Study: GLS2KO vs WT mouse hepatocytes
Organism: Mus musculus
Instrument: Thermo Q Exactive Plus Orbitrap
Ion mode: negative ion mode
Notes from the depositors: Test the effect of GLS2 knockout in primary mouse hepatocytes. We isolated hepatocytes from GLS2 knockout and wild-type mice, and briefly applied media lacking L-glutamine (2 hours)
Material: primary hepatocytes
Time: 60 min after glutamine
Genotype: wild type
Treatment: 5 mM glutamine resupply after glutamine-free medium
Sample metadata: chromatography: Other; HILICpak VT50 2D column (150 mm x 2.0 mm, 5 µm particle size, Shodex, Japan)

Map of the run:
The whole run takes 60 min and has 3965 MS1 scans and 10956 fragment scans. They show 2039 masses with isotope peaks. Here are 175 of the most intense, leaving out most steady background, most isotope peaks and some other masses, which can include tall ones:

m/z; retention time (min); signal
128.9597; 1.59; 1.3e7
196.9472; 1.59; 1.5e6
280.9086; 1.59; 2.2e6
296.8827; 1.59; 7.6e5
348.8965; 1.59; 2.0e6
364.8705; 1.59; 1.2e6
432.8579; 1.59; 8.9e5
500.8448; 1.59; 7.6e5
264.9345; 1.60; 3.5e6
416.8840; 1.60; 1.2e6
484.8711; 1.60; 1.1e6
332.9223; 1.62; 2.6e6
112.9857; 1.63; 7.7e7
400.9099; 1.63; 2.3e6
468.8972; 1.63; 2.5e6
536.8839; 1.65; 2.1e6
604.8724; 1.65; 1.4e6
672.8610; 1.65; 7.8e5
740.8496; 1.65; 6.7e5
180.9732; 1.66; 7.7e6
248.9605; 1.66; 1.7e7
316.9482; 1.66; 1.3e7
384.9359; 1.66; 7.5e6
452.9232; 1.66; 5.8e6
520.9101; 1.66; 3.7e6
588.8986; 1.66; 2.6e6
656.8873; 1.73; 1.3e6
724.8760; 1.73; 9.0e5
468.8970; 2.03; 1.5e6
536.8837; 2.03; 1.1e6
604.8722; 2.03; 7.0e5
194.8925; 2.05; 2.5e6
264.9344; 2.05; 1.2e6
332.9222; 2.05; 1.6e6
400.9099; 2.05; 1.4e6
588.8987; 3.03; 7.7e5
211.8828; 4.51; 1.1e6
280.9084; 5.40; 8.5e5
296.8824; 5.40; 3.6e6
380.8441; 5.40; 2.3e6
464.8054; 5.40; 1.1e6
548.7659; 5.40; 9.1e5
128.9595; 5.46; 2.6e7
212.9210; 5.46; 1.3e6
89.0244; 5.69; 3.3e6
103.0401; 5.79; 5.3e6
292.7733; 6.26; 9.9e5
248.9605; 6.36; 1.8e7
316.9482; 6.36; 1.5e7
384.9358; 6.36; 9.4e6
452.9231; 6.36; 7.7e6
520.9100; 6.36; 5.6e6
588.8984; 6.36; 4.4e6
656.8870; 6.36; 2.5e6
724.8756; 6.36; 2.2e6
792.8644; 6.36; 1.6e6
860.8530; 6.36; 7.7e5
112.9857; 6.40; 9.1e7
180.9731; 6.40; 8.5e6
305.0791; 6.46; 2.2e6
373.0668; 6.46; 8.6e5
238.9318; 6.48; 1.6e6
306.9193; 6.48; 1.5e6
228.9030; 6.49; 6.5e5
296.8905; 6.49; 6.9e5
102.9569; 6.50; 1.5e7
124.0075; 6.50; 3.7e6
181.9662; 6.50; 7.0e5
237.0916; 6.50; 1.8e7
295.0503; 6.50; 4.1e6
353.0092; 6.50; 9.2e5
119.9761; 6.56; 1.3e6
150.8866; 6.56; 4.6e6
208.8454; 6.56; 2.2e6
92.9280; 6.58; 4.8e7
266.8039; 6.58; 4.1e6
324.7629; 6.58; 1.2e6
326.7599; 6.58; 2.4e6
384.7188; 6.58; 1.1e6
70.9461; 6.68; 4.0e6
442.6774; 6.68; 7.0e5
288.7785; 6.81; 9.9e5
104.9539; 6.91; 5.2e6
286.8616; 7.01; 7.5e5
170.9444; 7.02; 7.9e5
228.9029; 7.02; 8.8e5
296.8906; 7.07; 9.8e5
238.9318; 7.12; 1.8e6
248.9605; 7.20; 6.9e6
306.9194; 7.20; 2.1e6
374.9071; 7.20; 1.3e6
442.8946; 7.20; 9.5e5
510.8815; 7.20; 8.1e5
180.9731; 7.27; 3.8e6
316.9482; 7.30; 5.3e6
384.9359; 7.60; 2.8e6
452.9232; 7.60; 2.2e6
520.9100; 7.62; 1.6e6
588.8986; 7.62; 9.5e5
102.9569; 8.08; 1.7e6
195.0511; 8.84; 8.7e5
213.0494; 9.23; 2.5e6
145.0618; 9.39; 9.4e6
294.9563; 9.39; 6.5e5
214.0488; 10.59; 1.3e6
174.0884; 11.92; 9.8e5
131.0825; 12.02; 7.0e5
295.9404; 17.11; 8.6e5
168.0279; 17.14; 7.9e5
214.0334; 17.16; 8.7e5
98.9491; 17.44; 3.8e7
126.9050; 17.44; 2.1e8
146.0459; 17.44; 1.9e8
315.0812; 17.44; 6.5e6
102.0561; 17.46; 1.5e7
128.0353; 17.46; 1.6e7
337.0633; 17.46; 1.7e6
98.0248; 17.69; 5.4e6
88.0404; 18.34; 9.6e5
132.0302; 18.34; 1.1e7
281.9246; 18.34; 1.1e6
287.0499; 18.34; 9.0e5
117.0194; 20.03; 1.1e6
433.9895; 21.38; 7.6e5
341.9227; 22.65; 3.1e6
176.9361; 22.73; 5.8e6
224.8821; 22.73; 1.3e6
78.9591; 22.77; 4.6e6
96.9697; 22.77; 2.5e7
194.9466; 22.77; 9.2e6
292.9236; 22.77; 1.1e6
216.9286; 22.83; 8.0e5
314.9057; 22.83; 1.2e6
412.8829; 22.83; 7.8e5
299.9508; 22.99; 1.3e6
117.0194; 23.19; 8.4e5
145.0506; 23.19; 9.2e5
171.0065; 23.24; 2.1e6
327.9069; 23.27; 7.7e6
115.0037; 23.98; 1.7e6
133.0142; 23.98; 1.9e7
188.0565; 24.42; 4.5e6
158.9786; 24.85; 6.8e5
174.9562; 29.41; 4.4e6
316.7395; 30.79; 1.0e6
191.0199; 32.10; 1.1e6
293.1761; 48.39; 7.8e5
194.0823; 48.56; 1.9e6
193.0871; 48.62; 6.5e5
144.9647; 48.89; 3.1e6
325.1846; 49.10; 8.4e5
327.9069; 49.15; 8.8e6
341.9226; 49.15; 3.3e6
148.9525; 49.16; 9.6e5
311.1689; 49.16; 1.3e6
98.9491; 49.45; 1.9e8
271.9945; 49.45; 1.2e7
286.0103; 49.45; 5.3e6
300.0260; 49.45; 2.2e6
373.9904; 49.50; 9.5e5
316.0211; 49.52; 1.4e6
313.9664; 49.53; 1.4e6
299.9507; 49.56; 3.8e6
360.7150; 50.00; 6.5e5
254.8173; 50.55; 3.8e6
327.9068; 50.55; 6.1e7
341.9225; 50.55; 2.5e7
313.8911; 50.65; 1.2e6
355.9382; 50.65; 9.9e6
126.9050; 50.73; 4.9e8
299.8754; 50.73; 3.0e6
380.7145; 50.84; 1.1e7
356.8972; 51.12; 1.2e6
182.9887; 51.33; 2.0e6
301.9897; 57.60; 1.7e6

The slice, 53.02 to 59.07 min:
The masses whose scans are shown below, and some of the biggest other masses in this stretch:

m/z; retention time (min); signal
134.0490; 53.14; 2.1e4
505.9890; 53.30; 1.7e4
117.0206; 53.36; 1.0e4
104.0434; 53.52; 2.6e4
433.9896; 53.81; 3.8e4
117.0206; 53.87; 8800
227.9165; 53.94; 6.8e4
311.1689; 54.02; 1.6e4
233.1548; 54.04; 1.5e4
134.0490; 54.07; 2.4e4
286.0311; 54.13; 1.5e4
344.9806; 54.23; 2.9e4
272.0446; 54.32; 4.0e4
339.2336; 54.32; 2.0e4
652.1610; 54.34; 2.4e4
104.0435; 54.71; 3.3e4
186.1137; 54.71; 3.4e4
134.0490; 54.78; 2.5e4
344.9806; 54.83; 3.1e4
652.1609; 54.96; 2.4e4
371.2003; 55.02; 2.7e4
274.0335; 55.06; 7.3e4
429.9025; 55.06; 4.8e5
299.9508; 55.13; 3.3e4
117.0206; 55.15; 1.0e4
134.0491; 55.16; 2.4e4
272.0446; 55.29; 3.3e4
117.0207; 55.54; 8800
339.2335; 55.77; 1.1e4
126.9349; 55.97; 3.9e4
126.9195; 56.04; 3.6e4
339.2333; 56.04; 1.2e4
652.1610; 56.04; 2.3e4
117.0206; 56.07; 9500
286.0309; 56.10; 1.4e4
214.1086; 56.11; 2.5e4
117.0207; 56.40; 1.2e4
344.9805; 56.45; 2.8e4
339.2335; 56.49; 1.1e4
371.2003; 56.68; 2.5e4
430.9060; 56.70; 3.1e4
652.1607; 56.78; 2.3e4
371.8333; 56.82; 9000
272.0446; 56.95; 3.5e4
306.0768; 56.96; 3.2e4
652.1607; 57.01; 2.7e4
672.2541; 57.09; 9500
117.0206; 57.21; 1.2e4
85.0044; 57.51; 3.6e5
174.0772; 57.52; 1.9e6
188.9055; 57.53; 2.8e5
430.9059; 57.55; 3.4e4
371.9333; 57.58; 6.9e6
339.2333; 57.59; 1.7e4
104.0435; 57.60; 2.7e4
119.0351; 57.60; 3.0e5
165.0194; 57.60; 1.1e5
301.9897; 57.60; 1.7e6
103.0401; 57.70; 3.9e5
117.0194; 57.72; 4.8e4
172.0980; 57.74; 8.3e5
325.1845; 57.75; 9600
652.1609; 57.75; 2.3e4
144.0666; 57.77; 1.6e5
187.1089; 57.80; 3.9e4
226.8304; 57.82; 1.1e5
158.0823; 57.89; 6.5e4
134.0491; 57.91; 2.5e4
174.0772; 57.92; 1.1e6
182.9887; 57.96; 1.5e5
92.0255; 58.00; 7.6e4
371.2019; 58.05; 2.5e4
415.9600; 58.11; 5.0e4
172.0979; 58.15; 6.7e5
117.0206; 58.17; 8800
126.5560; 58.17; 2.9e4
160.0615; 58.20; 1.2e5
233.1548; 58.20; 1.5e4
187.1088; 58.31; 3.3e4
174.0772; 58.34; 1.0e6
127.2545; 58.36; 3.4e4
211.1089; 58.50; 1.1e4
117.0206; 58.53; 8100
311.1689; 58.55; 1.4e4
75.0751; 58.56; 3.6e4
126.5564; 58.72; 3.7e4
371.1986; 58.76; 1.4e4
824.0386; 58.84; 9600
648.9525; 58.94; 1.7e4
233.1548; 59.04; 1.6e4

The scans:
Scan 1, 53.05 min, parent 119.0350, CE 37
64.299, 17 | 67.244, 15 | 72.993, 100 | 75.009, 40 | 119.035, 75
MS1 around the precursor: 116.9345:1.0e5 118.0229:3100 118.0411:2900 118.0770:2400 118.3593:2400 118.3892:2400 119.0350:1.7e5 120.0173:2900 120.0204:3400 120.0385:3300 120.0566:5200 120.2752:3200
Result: The ion is C4H7O4-. Confidence 1.00.
Peak assignments: m/z 72.993 C2HO3- (loss of C2H6O); m/z 75.009 C2H3O3- (loss of C2H4O); m/z 119.035 precursor

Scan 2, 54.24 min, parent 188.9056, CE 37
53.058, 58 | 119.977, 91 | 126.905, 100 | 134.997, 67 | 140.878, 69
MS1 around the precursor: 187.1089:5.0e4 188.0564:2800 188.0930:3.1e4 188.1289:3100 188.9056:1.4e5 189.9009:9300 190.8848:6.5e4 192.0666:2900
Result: Reads as inorganic or metal-containing ion. Confidence 0.65.

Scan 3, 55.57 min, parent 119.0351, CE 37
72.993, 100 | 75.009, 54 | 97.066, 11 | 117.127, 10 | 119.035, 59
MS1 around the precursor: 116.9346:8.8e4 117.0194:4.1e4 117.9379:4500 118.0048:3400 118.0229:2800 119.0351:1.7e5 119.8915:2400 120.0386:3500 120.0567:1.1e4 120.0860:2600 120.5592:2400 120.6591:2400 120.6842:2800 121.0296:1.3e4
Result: The ion is C4H7O4-. Confidence 1.00.
Peak assignments: m/z 72.993 C2HO3- (loss of C2H6O); m/z 75.009 C2H3O3- (loss of C2H4O); m/z 119.035 precursor

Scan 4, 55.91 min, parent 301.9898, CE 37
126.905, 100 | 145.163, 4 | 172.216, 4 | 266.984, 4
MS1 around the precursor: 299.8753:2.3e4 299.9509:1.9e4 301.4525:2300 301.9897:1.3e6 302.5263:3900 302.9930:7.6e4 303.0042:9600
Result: Reads as inorganic or metal-containing ion. Confidence 0.65.

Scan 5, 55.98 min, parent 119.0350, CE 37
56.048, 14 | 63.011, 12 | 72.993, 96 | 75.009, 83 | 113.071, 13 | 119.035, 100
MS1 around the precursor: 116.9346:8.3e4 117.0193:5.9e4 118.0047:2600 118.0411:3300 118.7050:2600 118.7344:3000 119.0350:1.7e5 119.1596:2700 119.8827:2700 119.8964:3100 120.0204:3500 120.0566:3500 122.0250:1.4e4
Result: The ion is C4H7O4-. Confidence 1.00.
Peak assignments: m/z 72.993 C2HO3- (loss of C2H6O); m/z 75.009 C2H3O3- (loss of C2H4O); m/z 119.035 precursor

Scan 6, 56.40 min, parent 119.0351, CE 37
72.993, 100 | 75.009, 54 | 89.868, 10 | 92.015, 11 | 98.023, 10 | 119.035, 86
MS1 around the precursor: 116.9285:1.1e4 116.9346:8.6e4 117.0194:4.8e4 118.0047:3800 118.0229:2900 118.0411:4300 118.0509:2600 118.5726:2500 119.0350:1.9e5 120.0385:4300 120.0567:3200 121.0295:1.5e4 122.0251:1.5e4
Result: The ion is C4H7O4-. Confidence 1.00.
Peak assignments: m/z 72.993 C2HO3- (loss of C2H6O); m/z 75.009 C2H3O3- (loss of C2H4O); m/z 119.035 precursor

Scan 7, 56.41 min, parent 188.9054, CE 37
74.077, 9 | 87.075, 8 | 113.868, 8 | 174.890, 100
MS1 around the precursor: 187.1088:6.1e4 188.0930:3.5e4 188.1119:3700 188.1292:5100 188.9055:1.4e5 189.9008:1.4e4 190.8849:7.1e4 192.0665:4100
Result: Reads as inorganic or metal-containing ion. Confidence 0.65.

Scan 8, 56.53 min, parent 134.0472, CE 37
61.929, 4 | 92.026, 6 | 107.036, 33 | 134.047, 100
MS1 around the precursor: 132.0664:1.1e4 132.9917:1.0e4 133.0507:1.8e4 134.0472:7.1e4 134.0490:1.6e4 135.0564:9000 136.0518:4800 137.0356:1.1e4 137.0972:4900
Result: The ion is C5H4N5-. Confidence 1.00.
Peak assignments: m/z 92.026 C4H2N3- (loss of CH2N2); m/z 107.036 C4H3N4- (loss of HCN); m/z 134.047 precursor

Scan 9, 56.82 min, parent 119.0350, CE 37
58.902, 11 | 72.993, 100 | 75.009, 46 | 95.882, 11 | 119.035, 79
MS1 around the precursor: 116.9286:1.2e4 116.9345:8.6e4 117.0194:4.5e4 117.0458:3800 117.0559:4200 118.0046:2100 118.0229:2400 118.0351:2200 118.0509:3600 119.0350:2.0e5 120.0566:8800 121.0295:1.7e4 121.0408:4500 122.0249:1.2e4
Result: C4H7O4-; most likely C4H8O4 as [M-H]-. No structure assigned. Confidence 0.97.
Peak assignments: m/z 72.993 C2HO3- (loss of C2H6O); m/z 75.009 C2H3O3- (loss of C2H4O); m/z 119.035 precursor
Ranked candidates for C4H8O4 [M-H]-: 4-Deoxythreonic acid, CC(O)C(O)C(=O)O, p=41%; 2,4-dihydroxybutanoic acid, O=C(O)C(O)CCO, p=5%; 2-ethylperoxyacetic acid, CCOOCC(=O)O (in silico), p=3%; something else, p=51%

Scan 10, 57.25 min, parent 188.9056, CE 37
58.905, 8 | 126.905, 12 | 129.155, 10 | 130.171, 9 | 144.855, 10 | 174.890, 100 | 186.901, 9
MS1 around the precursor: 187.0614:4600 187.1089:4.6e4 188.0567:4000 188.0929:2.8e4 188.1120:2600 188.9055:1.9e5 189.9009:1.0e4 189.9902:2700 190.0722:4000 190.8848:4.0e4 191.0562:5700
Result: Reads as inorganic or metal-containing ion. Confidence 0.65.

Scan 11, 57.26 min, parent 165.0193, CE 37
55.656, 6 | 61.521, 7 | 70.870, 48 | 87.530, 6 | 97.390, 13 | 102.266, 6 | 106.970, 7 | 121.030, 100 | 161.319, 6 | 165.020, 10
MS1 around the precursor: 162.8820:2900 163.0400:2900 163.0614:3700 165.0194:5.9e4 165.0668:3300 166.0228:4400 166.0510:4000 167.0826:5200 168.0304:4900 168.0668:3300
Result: C8H5O4-; most likely C8H6O4 as [M-H]-. No structure assigned. This scan alone may not settle the call. Confidence 0.90.
Peak assignments: m/z 121.030 C7H5O2- (loss of CO2); m/z 165.020 precursor

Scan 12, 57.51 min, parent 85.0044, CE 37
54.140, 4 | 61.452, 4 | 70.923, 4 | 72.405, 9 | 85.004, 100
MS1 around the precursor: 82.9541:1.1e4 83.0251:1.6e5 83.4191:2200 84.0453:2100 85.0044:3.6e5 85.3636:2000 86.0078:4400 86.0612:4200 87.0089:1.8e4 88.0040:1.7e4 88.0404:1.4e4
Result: The ion is C2HN2O2-. This scan alone may not settle the call.

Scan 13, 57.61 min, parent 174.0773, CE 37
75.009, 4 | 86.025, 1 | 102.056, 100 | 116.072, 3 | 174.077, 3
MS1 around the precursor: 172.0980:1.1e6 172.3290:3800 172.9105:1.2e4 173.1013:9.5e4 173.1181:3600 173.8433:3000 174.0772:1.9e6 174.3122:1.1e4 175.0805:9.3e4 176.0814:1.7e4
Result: C7H12NO4-; most likely C7H13NO4 as [M-H]-. No structure assigned. Confidence 0.98.
Peak assignments: m/z 75.009 C2H3O3- (loss of C5H9NO); m/z 102.056 C4H8NO2- (loss of C3H4O2); m/z 174.077 precursor

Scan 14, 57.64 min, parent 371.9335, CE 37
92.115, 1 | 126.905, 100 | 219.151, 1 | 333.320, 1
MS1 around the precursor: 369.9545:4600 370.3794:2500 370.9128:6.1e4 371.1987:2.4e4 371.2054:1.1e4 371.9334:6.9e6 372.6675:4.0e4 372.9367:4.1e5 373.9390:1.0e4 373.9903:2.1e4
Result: Reads as inorganic or metal-containing ion. Confidence 0.65.

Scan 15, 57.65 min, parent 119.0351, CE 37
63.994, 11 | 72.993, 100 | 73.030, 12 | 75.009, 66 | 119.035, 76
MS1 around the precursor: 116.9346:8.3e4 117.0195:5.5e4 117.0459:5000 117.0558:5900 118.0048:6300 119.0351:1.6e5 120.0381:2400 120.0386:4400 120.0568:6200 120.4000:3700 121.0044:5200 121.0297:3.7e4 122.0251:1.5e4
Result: The ion is C4H7O4-. Confidence 1.00.
Peak assignments: m/z 72.993 C2HO3- (loss of C2H6O); m/z 73.030 C3H5O2- (loss of CH2O2); m/z 75.009 C2H3O3- (loss of C2H4O); m/z 119.035 precursor

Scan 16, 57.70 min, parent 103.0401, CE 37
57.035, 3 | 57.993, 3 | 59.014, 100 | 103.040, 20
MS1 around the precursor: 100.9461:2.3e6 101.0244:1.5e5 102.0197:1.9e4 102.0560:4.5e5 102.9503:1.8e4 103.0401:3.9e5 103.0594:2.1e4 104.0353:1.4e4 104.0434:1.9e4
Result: The ion is C4H7O3-. Confidence 1.00.
Peak assignments: m/z 59.014 C2H3O2- (loss of C2H4O); m/z 103.040 precursor

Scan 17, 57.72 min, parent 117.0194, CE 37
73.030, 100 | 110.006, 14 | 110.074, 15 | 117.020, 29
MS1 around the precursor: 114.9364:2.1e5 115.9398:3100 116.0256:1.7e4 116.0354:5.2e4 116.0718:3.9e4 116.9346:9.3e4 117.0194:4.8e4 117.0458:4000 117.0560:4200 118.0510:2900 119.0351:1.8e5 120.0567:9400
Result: C4H5O4-; most likely C4H6O4 as [M-H]-. No structure assigned. Confidence 0.96.
Peak assignments: m/z 73.030 C3H5O2- (loss of CO2); m/z 117.020 precursor
Ranked candidates for C4H6O4 [M-H]-: Succinic acid, O=C(O)CCC(=O)O, p=36%; CC(O)C(=O)C(=O)O, p=5%; 3-methoxyoxirane-2-carboxylic acid, COC1OC1C(=O)O, p=5%; something else, p=54%

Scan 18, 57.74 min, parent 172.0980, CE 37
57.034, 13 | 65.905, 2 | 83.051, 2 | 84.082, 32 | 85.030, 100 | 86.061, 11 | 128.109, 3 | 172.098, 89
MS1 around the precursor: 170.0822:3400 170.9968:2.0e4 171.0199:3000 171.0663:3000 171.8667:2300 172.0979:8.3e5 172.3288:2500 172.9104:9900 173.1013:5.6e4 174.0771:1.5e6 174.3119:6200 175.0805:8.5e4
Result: C8H14NO3-; most likely C8H15NO3 as [M-H]-. No structure assigned. Confidence 0.99.
Peak assignments: m/z 57.034 C3H5O- (loss of C5H9NO2); m/z 84.082 C5H10N- (loss of C3H4O3); m/z 85.030 C4H5O2- (loss of C4H9NO); m/z 86.061 C4H8NO- (loss of C4H6O2); m/z 172.098 precursor
Ranked candidates for C8H15NO3 [M-H]-: CC(C)(C(=O)O)N1CCOCC1, p=33%; something else, p=67%

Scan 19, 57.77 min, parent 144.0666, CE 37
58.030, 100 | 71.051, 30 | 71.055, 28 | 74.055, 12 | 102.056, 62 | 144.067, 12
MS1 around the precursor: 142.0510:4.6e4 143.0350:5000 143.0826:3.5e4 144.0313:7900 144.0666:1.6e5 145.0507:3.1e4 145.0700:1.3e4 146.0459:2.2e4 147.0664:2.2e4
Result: C6H10NO3-; most likely C6H11NO3 as [M-H]-. No structure assigned. Confidence 0.99.
Peak assignments: m/z 58.030 C2H4NO- (loss of C4H6O2); m/z 71.051 C4H7O- (loss of C2H3NO2); m/z 102.056 C4H8NO2- (loss of C2H2O); m/z 144.067 precursor
Ranked candidates for C6H11NO3 [M-H]-: 4-acetamidobutanoate, CC(=O)NCCCC(=O)O, p=8%; 2-acetamidobutanoic acid, CCC(NC(C)=O)C(=O)O, p=6%; something else, p=86%

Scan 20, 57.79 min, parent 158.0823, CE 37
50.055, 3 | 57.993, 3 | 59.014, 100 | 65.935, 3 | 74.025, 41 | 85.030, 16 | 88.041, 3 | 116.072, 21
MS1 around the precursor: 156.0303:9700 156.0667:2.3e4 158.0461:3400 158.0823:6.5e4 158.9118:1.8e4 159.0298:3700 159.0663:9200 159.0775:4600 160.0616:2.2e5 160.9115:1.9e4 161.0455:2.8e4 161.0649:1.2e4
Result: C7H12NO3-; most likely C7H13NO3 as [M-H]-. No structure assigned. Confidence 0.99.
Peak assignments: m/z 59.014 C2H3O2- (loss of C5H9NO); m/z 74.025 C2H4NO2- (loss of C5H8O); m/z 85.030 C4H5O2- (loss of C3H7NO); m/z 116.072 C5H10NO2- (loss of C2H2O)

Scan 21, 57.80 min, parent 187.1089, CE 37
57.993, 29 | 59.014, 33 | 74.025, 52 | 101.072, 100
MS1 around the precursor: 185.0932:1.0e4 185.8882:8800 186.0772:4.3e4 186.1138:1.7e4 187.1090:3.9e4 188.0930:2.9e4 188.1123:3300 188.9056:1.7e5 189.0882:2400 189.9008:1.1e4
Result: C8H15N2O3-; most likely C8H16N2O3 as [M-H]-. No structure assigned. Confidence 0.97. Likely class: Carboxylic acids and derivatives.
Peak assignments: m/z 57.993 CNO2- (loss of C7H15NO); m/z 59.014 C2H3O2- (loss of C6H12N2O); m/z 74.025 C2H4NO2- (loss of C6H11NO); m/z 101.072 C4H9N2O- (loss of C4H6O2)

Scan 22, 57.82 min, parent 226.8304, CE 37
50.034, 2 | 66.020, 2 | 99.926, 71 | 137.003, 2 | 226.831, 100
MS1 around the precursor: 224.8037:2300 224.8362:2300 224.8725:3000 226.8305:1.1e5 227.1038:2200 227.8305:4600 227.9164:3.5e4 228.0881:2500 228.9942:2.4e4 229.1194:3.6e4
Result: Reads as inorganic or metal-containing ion. Confidence 0.65.

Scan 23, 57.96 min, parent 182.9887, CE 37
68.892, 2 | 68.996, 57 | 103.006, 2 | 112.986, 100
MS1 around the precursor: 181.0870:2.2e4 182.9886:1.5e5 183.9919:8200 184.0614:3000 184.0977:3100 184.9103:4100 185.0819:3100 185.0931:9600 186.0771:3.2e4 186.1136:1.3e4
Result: The ion is C3HF6O2-. Confidence 0.92.
Peak assignments: m/z 68.996 CF3- (loss of C2HF3O2); m/z 112.986 C2F3O2- (loss of CHF3)

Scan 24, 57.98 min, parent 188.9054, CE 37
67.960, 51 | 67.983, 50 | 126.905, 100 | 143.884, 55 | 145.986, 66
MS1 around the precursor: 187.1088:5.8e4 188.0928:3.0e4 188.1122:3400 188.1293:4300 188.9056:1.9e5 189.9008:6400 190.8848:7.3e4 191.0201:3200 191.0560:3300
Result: Reads as inorganic or metal-containing ion. Confidence 0.65.

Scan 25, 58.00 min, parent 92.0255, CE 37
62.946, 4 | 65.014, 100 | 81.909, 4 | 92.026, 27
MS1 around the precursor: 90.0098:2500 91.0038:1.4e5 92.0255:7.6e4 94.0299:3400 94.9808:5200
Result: C4H2N3-; most likely C4H3N3 as [M-H]-. No structure assigned. Confidence 0.94.
Peak assignments: m/z 65.014 C3HN2- (loss of HCN); m/z 92.026 precursor
Ranked candidates for C4H3N3 [M-H]-: 2-(aminomethylidene)propanedinitrile, N#CC(C#N)=CN, p=26%; 1H-pyrazole-3-carbonitrile, N#Cc1cc[nH]n1, p=3%; something else, p=71%

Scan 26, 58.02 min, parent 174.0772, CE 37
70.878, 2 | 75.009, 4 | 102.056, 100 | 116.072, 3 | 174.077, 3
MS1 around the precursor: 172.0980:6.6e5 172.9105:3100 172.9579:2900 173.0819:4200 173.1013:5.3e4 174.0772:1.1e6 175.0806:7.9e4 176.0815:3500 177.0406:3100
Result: C7H12NO4-; most likely C7H13NO4 as [M-H]-. No structure assigned. Confidence 0.98.
Peak assignments: m/z 75.009 C2H3O3- (loss of C5H9NO); m/z 102.056 C4H8NO2- (loss of C3H4O2); m/z 174.077 precursor

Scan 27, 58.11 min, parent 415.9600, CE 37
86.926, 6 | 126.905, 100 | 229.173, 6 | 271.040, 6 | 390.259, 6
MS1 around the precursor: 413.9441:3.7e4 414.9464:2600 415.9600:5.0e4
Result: Reads as inorganic or metal-containing ion. Confidence 0.65.

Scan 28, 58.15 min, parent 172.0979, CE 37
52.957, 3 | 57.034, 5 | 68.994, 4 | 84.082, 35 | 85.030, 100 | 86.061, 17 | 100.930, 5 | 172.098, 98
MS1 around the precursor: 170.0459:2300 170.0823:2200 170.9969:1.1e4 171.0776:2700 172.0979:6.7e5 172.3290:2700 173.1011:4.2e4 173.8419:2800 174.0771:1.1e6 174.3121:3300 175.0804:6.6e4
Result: C8H14NO3-; most likely C8H15NO3 as [M-H]-. No structure assigned. Confidence 0.99.
Peak assignments: m/z 57.034 C3H5O- (loss of C5H9NO2); m/z 84.082 C5H10N- (loss of C3H4O3); m/z 85.030 C4H5O2- (loss of C4H9NO); m/z 86.061 C4H8NO- (loss of C4H6O2); m/z 172.098 precursor
Ranked candidates for C8H15NO3 [M-H]-: CC(C)(C(=O)O)N1CCOCC1, p=33%; something else, p=67%

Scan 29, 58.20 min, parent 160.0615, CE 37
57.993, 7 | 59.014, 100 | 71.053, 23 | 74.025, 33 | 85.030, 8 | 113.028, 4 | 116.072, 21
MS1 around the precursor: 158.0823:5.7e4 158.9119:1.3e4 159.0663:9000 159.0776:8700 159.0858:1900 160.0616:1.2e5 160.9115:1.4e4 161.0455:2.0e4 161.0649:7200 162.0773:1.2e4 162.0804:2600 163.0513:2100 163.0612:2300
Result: The ion is C6H10NO4-. Confidence 1.00.
Peak assignments: m/z 57.993 CNO2- (loss of C5H10O2); m/z 59.014 C2H3O2- (loss of C4H7NO2); m/z 74.025 C2H4NO2- (loss of C4H6O2); m/z 85.030 C4H5O2- (loss of C2H5NO2); m/z 116.072 C5H10NO2- (loss of CO2)

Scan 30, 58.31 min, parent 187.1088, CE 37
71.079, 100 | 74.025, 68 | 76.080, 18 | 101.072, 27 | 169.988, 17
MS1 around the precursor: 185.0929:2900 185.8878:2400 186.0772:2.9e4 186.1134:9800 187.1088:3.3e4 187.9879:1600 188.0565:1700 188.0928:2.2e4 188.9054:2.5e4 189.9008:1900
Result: C8H15N2O3-; most likely C8H16N2O3 as [M-H]-. No structure assigned. Some main peaks are unassigned, so the spectrum may be mixed.

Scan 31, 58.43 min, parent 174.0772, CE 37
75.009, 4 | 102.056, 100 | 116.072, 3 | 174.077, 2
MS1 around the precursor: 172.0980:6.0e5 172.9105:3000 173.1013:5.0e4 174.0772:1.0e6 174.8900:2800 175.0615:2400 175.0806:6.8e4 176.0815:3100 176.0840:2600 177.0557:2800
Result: C7H12NO4-; most likely C7H13NO4 as [M-H]-. No structure assigned. Confidence 0.98. Likely class: Carboxylic acids and derivatives.
Peak assignments: m/z 75.009 C2H3O3- (loss of C5H9NO); m/z 102.056 C4H8NO2- (loss of C3H4O2); m/z 174.077 precursor

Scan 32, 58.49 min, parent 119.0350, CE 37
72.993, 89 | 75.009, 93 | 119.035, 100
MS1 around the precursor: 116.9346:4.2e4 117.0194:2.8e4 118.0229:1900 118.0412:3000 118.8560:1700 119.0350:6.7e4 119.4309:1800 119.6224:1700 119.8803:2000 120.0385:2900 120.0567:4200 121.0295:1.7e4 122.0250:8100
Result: The ion is C4H7O4-. Confidence 1.00.
Peak assignments: m/z 72.993 C2HO3- (loss of C2H6O); m/z 75.009 C2H3O3- (loss of C2H4O); m/z 119.035 precursor

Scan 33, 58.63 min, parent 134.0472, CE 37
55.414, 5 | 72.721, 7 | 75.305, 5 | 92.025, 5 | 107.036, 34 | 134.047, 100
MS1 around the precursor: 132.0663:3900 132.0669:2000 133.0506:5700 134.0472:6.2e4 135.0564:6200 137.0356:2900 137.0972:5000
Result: The ion is C5H4N5-. Confidence 1.00.
Peak assignments: m/z 92.025 C4H2N3- (loss of CH2N2); m/z 107.036 C4H3N4- (loss of HCN); m/z 134.047 precursor

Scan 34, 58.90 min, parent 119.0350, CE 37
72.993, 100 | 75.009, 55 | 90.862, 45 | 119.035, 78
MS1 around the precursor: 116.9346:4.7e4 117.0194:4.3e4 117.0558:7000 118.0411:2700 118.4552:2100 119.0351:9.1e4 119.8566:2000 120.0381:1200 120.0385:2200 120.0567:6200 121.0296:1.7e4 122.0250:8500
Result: The ion is C4H7O4-. Confidence 1.00.
Peak assignments: m/z 72.993 C2HO3- (loss of C2H6O); m/z 75.009 C2H3O3- (loss of C2H4O); m/z 119.035 precursor

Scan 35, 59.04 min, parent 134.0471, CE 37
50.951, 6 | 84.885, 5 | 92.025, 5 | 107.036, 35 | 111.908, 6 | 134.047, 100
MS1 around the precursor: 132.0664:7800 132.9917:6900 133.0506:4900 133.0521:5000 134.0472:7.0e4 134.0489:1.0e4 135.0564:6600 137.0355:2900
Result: The ion is C5H4N5-. Confidence 0.95.
Peak assignments: m/z 92.025 C4H2N3- (loss of CH2N2); m/z 107.036 C4H3N4- (loss of HCN); m/z 134.047 precursor

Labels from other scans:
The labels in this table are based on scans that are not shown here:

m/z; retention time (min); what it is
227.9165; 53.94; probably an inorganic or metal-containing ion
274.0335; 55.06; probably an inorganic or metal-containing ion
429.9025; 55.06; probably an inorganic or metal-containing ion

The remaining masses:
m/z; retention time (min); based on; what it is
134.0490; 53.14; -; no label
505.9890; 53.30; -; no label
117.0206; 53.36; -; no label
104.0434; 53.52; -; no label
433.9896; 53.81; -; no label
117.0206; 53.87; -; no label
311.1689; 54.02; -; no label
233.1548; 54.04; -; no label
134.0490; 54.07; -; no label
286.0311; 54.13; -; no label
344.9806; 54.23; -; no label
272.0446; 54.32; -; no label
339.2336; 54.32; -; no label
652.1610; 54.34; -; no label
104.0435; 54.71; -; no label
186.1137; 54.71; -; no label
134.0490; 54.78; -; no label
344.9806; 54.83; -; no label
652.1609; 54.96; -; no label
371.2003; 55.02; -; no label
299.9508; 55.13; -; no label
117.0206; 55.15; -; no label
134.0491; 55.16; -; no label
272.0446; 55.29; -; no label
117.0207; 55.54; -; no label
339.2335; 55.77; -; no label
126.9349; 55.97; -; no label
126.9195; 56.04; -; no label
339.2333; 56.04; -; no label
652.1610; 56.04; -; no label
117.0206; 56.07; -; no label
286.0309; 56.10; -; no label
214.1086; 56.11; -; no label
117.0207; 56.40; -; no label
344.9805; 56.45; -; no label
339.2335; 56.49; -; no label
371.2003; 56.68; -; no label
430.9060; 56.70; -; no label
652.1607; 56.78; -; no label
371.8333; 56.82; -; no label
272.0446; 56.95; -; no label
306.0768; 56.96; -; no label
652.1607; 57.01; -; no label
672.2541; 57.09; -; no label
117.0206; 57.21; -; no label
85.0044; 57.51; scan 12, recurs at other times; probably C2HN2O2- (perhaps background, or a peak's tail)
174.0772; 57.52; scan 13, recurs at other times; probably C7H13NO4 [M-H]- (perhaps background, or a peak's tail)
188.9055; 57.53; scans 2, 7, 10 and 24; probably an inorganic or metal-containing ion
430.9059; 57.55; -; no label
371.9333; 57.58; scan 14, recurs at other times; probably an inorganic or metal-containing ion (perhaps background, or a peak's tail)
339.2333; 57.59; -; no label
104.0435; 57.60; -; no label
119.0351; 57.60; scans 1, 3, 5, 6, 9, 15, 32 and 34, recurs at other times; probably C4H8O4 [M-H]- (perhaps background, or a peak's tail)
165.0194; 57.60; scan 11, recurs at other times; probably C8H6O4 [M-H]- (perhaps background, or a peak's tail)
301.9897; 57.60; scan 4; probably an inorganic or metal-containing ion
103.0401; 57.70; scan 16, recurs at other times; C4H7O3- (perhaps background, or a peak's tail)
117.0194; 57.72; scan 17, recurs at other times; probably C4H6O4 [M-H]- (perhaps background, or a peak's tail)
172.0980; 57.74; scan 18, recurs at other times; probably C8H15NO3 [M-H]- (perhaps background, or a peak's tail)
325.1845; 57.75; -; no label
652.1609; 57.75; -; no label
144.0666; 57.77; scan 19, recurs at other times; probably C6H11NO3 [M-H]- (perhaps background, or a peak's tail)
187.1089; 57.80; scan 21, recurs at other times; probably C8H16N2O3 [M-H]- (perhaps background, or a peak's tail)
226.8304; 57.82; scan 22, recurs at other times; probably an inorganic or metal-containing ion (perhaps background, or a peak's tail)
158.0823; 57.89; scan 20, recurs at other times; probably C7H13NO3 [M-H]- (perhaps background, or a peak's tail)
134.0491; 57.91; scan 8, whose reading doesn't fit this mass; no label
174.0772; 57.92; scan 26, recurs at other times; probably C7H13NO4 [M-H]- (perhaps background, or a peak's tail)
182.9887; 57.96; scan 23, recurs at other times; C3HF6O2- (perhaps background, or a peak's tail)
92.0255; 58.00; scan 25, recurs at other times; probably C4H3N3 [M-H]- (perhaps background, or a peak's tail)
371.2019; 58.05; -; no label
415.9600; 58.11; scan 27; probably an inorganic or metal-containing ion
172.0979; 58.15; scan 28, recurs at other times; probably C8H15NO3 [M-H]- (perhaps background, or a peak's tail)
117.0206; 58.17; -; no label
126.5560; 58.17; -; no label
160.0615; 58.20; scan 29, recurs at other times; C6H10NO4- (perhaps background, or a peak's tail)
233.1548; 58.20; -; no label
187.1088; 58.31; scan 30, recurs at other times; probably C8H16N2O3 [M-H]- (the spectrum may be mixed) (perhaps background, or a peak's tail)
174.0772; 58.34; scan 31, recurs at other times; probably C7H13NO4 [M-H]- (perhaps background, or a peak's tail)
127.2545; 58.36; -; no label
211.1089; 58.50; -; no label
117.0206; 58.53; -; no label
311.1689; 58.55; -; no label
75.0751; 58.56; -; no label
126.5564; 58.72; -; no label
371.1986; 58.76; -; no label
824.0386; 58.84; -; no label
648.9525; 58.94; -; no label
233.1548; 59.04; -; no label